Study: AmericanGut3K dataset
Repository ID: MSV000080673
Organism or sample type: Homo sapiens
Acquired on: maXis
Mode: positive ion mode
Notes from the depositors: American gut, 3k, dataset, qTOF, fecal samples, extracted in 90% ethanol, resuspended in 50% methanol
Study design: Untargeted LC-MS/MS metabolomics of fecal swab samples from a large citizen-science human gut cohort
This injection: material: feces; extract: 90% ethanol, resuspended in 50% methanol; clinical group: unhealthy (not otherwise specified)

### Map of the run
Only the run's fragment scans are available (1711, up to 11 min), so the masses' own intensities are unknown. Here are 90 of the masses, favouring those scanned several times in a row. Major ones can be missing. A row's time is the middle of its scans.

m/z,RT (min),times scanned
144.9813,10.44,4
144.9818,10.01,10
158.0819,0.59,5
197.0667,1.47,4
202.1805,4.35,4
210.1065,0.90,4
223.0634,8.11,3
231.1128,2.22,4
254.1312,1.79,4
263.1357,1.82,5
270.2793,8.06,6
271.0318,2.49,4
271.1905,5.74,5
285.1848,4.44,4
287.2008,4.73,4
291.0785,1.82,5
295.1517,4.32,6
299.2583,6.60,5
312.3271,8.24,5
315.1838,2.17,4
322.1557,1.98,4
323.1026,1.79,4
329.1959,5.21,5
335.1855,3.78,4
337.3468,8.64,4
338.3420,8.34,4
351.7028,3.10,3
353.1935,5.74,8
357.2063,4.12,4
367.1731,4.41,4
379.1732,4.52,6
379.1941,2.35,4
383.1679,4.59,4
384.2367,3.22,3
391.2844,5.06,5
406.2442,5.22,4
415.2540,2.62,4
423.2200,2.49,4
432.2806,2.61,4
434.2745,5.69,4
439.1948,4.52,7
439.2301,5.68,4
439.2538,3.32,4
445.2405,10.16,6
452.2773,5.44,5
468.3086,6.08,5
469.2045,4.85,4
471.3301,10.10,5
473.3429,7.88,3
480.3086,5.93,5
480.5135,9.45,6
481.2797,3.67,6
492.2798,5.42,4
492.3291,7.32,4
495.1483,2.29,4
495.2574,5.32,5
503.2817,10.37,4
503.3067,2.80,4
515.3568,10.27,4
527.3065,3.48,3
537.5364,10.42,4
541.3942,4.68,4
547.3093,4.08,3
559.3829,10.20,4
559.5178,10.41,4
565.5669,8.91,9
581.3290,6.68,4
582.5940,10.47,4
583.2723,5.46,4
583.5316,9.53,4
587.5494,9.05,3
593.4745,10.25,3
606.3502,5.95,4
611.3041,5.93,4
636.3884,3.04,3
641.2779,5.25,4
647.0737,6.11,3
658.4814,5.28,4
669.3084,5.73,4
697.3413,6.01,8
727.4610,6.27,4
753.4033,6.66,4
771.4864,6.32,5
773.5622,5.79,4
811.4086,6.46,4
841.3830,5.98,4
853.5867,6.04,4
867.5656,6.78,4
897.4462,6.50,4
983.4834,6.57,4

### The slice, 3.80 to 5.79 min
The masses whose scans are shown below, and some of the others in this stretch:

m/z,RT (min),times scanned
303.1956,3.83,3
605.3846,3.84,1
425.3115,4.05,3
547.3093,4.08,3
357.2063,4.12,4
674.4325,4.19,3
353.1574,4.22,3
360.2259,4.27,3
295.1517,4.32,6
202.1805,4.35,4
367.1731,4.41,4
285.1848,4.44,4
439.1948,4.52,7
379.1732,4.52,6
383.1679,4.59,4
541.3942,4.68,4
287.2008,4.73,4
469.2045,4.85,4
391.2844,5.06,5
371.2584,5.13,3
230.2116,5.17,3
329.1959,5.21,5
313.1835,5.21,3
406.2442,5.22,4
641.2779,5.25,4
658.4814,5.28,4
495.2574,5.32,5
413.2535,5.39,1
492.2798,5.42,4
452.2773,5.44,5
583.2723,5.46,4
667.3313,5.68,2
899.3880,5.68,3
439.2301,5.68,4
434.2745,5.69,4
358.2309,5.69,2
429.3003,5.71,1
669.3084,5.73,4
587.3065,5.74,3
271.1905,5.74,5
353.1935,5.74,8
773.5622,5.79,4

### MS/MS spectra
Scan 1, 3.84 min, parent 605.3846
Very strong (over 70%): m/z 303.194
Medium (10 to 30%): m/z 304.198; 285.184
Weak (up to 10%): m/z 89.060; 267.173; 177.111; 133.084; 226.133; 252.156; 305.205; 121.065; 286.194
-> The ion is C38H53O6+. Estimated probability 0.97. Class: Steroids and steroid derivatives.
Peaks: 267.173 C19H23O+; 285.184 C19H25O2+; 303.194 C19H27O3+

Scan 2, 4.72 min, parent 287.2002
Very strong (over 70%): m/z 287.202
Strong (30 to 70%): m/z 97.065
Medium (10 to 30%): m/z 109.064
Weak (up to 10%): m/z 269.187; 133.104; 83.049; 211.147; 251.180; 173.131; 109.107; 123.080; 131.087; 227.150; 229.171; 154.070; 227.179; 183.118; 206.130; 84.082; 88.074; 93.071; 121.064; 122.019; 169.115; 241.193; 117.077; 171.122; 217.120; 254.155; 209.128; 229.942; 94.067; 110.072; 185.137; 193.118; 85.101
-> The ion is C19H27O2+. Estimated probability 1.00. Class: Steroids and steroid derivatives.
Peaks: 83.049 C5H7O+; 85.101 C6H13+; 97.065 C6H9O+ loss of C13H18O; 109.064 C7H9O+ loss of C12H18O; 121.064 C8H9O+ loss of C11H18O; 123.080 C8H11O+ loss of C11H16O; 183.118 C14H15+ loss of C5H12O2; 211.147 C16H19+ loss of C3H8O2; 227.179 C17H23+ loss of C2H4O2; 251.180 C19H23+ loss of 2 H2O; 287.202 C19H27O2+ precursor
Structure candidates, most likely first: 4-Androstene-3,17-dione, CC12CCC3C(CCC4=CC(=O)CCC43C)C1CCC2=O as [M+H]+, p=0.25; 6beta-hydroxytestosterone, CC12CCC(=O)C=C1C(O)CC1C2CCC2(C)C(O)CCC12 as [M+H-H2O]+, p=0.08; 11beta,17beta-dihydroxyandrost-4-ene-3-one, CC12CCC(=O)C=C1CCC1C2C(O)CC2(C)C(O)CCC12 as [M+H-H2O]+, p=0.06; not listed, p=0.61

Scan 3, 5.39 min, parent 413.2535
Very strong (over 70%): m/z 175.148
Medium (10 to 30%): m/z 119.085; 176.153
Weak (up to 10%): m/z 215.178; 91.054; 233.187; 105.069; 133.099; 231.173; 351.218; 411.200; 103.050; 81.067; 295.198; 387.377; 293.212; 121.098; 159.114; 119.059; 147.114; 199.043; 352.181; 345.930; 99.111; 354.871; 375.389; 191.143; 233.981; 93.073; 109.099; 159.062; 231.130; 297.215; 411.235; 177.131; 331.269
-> The ion is C22H37O7+. Estimated probability 0.93.
Peaks: 91.054 C7H7+; 119.085 C9H11+; 175.148 C13H19+; 215.178 C16H23+ loss of C6H14O7; 231.173 C16H23O+ loss of C6H14O6; 293.212 C18H29O3+ loss of C4H8O4; 351.218 C20H31O5+ loss of C2H6O2

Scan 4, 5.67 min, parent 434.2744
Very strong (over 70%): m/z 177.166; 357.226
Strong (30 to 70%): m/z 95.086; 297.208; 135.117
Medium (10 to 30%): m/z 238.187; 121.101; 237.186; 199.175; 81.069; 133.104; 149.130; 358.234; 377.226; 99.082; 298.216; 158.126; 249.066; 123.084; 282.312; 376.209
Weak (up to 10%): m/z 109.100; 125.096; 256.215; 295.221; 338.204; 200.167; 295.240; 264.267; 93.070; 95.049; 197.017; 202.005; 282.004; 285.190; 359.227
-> The ion is C21H40NO8+. This scan alone may not settle the call. Estimated probability 0.96.
Peaks: 81.069 C6H9+; 93.070 C7H9+; 95.049 C6H7O+; 95.086 C7H11+; 121.101 C9H13+; 125.096 C8H13O+; 135.117 C10H15+; 264.267 C18H34N+ loss of C3H6O8; 297.208 C20H27NO+•; 298.216 C20H28NO+; 357.226 C19H33O6+ loss of C2H7NO2

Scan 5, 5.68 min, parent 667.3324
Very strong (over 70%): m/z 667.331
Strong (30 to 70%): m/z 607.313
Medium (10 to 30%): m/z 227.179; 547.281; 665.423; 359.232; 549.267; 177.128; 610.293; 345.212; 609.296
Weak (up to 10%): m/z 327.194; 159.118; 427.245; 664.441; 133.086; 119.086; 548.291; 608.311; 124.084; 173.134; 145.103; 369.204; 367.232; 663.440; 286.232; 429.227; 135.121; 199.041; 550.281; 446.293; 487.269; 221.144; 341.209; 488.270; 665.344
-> Tentative composition C32H52NaO13+. This scan alone may not settle the call.

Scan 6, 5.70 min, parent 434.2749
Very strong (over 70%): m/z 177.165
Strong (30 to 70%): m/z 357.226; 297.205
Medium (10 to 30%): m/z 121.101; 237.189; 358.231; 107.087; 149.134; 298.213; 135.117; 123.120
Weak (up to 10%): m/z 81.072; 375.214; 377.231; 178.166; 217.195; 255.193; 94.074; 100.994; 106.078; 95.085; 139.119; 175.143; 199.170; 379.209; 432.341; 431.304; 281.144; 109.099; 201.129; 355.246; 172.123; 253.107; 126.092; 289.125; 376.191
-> The ion is C21H40NO8+. This scan alone may not settle the call.

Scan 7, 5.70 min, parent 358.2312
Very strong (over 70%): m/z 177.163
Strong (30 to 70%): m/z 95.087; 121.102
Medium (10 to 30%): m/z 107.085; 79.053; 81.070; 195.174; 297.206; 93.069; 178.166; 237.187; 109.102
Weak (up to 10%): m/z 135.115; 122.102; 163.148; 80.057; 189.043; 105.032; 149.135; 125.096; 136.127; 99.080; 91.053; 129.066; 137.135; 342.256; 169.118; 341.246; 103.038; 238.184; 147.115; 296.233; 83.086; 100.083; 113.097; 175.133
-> Small ions: 109.102 C8H13+, 107.085 C8H11+, 81.070 C6H9+, 79.053 C6H7+.

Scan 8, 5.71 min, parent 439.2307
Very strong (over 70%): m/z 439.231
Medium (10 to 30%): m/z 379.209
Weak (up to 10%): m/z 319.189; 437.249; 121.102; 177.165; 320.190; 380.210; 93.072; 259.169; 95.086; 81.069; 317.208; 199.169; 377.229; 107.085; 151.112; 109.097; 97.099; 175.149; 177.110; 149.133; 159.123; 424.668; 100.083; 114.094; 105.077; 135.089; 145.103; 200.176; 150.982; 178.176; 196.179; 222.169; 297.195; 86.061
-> The ion is C21H36NaO8+. This scan alone may not settle the call. Estimated probability 0.92.
Peaks: 81.069 C6H9+; 95.086 C7H11+; 107.085 C8H11+; 149.133 C11H17+; 151.112 C10H15O+; 175.149 C13H19+; 199.169 C12H23O2+; 317.208 C18H30NaO3+ loss of C3H6O5; 377.229 C20H34NaO5+ loss of CH2O3; 379.209 C19H32NaO6+ loss of C2H4O2; 439.231 C21H36NaO8+ precursor

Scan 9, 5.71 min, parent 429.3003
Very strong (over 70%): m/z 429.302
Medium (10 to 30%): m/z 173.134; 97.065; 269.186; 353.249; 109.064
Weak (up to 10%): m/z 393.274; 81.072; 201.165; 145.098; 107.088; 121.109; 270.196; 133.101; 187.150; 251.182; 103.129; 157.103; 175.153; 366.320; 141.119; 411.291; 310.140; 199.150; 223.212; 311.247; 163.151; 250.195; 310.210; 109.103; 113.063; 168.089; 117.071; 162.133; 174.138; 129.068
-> The ion is C27H41O4+.

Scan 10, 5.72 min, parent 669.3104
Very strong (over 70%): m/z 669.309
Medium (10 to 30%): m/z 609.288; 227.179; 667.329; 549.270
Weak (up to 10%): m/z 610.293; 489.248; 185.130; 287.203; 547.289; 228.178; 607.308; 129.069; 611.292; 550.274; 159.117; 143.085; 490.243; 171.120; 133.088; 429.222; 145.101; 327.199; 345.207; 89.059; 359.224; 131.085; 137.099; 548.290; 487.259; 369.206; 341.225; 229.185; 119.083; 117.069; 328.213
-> Tentative composition C31H50NaO14+. Estimated probability 0.71.
Peaks: 89.059 C4H9O2+; 117.069 C9H9+; 129.069 C10H9+; 131.085 C10H11+; 143.085 C11H11+; 145.101 C11H13+; 159.117 C12H15+; 227.179 C17H23+; 327.199 C14H31O8+; 345.207 C21H29O4+; 429.222 C23H34NaO6+; 489.248 C25H38NaO8+ loss of C6H12O6; 490.243 C23H38O11+•; 549.270 C29H41O10+; 607.308 C30H48NaO11+ loss of CH2O3; 669.309 C31H50NaO14+ precursor

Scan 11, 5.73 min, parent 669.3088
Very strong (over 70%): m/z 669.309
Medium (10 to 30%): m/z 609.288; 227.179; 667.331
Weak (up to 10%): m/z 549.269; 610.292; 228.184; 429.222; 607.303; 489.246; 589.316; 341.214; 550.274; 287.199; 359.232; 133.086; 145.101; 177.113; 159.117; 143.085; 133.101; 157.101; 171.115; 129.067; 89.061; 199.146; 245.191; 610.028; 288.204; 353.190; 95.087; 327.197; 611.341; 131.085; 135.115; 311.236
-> Tentative composition C31H50NaO14+. Estimated probability 0.71.
Peaks: 131.085 C10H11+; 143.085 C11H11+; 145.101 C11H13+; 157.101 C12H13+; 159.117 C12H15+; 177.113 C8H17O4+; 227.179 C17H23+; 245.191 C17H25O+; 311.236 C22H31O+; 327.197 C21H27O3+; 341.214 C15H33O8+; 353.190 C26H25O+; 429.222 C23H34NaO6+; 489.246 C25H38NaO8+ loss of C6H12O6; 609.288 C29H46NaO12+ loss of C2H4O2; 669.309 C31H50NaO14+ precursor

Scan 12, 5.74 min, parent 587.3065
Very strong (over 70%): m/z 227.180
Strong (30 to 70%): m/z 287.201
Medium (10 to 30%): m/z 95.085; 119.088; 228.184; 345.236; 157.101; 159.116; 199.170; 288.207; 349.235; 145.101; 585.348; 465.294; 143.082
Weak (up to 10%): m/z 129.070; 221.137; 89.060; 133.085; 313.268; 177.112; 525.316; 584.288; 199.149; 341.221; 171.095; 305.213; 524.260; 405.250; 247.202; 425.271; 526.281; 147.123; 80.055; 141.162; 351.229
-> Tentative composition C29H47O12+. This scan alone may not settle the call. Estimated probability 0.79.
Peaks: 89.060 C4H9O2+; 95.085 C7H11+; 129.070 C10H9+; 145.101 C11H13+; 157.101 C12H13+; 159.116 C12H15+; 177.112 C8H17O4+; 221.137 C10H21O5+; 227.180 C17H23+; 287.201 C19H27O2+; 349.235 C21H33O4+; 405.250 C20H37O8+ loss of C9H10O4; 425.271 C27H37O4+

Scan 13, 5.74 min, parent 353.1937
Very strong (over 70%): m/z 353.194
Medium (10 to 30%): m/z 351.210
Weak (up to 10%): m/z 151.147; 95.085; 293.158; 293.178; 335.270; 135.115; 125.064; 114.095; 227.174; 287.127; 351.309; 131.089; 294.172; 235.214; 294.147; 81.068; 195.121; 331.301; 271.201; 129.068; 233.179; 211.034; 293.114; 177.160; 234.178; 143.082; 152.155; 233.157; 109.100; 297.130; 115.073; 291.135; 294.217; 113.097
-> The ion is C17H30NaO6+. This scan alone may not settle the call.

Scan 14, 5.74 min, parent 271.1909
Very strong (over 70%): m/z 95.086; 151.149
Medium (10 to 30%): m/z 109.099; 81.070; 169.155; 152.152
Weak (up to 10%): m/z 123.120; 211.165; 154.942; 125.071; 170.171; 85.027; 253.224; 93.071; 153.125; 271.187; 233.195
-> The ion is C15H27O4+. This scan alone may not settle the call. Estimated probability 0.94.
Peaks: 81.070 C6H9+ loss of C9H18O4; 93.071 C7H9+ loss of C8H18O4; 95.086 C7H11+ loss of C8H16O4; 151.149 C11H19+ loss of C4H8O4; 271.187 C15H27O4+ precursor
Structure candidates for C15H26O4 [M+H]+, most likely first: methyl 2-acetyloxy-1-hexylcyclopentane-1-carboxylate, CCCCCCC1(C(=O)OC)CCCC1OC(C)=O, p=0.10; CC(=O)OCCC1C(C)(C)CCCC1(C)OC(C)=O, p=0.06; COC(=O)CCC1(C)C(C(=O)OC)CCC(C)C1C, p=0.04; not listed, p=0.80

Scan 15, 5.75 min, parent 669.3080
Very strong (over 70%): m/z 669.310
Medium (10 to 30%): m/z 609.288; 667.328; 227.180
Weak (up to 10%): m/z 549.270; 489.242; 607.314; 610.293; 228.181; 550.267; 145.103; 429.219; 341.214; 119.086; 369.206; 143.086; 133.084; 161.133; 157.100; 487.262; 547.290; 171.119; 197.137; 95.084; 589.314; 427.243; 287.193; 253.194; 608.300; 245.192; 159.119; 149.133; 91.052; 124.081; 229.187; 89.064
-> Tentative composition C31H50NaO14+. Estimated probability 0.71.
Peaks: 95.084 C7H11+; 119.086 C9H11+; 143.086 C11H11+; 149.133 C11H17+; 157.100 C12H13+; 161.133 C12H17+; 227.180 C17H23+; 253.194 C19H25+; 341.214 C15H33O8+; 427.243 C24H36NaO5+; 487.262 C26H40NaO7+ loss of C5H10O7; 547.290 C30H43O9+; 549.270 C29H41O10+; 609.288 C29H46NaO12+ loss of C2H4O2; 669.310 C31H50NaO14+ precursor

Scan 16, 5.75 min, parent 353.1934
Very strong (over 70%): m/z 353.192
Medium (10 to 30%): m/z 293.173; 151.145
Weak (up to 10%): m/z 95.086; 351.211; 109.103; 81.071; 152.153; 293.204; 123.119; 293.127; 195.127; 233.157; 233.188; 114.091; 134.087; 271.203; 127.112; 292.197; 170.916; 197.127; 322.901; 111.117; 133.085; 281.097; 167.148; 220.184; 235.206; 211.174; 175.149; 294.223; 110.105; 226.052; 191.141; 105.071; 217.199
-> The ion is C17H30NaO6+.

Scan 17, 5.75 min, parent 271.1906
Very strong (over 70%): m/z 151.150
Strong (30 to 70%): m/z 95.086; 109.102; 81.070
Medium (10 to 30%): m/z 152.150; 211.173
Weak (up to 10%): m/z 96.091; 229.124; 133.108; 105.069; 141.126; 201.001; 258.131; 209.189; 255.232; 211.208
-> The ion is C15H27O4+. This scan alone may not settle the call. Estimated probability 0.94.
Peaks: 81.070 C6H9+ loss of C9H18O4; 95.086 C7H11+ loss of C8H16O4; 105.069 C8H9+; 109.102 C8H13+ loss of C7H14O4; 141.126 C9H17O+ loss of C6H10O3
Structure candidates for C15H26O4 [M+H]+, most likely first: methyl 2-acetyloxy-1-hexylcyclopentane-1-carboxylate, CCCCCCC1(C(=O)OC)CCCC1OC(C)=O, p=0.10; CC(=O)OCCC1C(C)(C)CCCC1(C)OC(C)=O, p=0.06; COC(=O)CCC1(C)C(C(=O)OC)CCC(C)C1C, p=0.04; not listed, p=0.80

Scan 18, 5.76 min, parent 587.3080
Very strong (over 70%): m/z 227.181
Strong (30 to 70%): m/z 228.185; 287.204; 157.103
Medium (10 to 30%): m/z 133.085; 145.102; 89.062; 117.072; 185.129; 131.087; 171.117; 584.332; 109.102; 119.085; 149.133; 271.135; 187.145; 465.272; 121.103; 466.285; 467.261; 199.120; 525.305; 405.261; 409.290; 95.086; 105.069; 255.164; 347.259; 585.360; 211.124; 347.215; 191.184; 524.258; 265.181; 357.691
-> Tentative composition C29H47O12+. This scan alone may not settle the call.

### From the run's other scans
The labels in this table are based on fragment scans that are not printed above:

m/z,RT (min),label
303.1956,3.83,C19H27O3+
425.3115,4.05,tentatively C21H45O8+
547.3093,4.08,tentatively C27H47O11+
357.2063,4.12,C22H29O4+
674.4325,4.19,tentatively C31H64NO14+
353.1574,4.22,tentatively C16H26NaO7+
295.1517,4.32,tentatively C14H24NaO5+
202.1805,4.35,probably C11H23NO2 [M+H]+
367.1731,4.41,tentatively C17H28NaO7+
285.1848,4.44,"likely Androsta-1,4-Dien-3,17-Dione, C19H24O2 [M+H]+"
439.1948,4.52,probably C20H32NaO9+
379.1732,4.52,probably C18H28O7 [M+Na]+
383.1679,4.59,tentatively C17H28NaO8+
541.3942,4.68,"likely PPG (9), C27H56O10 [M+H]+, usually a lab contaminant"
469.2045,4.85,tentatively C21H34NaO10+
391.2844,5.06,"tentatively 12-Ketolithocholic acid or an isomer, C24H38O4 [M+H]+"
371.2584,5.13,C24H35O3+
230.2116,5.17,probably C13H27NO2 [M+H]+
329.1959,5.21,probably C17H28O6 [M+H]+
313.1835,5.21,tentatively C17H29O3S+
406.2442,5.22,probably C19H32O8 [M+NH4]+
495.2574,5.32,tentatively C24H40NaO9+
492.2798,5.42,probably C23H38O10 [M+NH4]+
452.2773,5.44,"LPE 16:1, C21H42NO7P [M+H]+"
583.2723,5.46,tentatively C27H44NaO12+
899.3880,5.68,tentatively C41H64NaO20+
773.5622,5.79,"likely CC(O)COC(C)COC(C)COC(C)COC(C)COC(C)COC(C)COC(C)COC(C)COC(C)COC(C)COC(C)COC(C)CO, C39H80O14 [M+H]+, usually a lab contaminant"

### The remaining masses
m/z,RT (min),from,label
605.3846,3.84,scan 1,C38H53O6+
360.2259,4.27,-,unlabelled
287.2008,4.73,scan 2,C19H27O2+
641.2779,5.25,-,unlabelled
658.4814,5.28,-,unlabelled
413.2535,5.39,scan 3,C22H37O7+
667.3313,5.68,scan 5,tentatively C32H52NaO13+
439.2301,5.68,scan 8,probably C21H36NaO8+
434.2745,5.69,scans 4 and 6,probably C21H40NO8+
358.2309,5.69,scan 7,unlabelled
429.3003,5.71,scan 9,probably C27H41O4+
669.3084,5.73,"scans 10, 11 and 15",tentatively C31H50NaO14+
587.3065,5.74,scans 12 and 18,tentatively C29H47O12+
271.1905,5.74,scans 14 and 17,probably C15H27O4+
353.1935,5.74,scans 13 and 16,probably C17H30NaO6+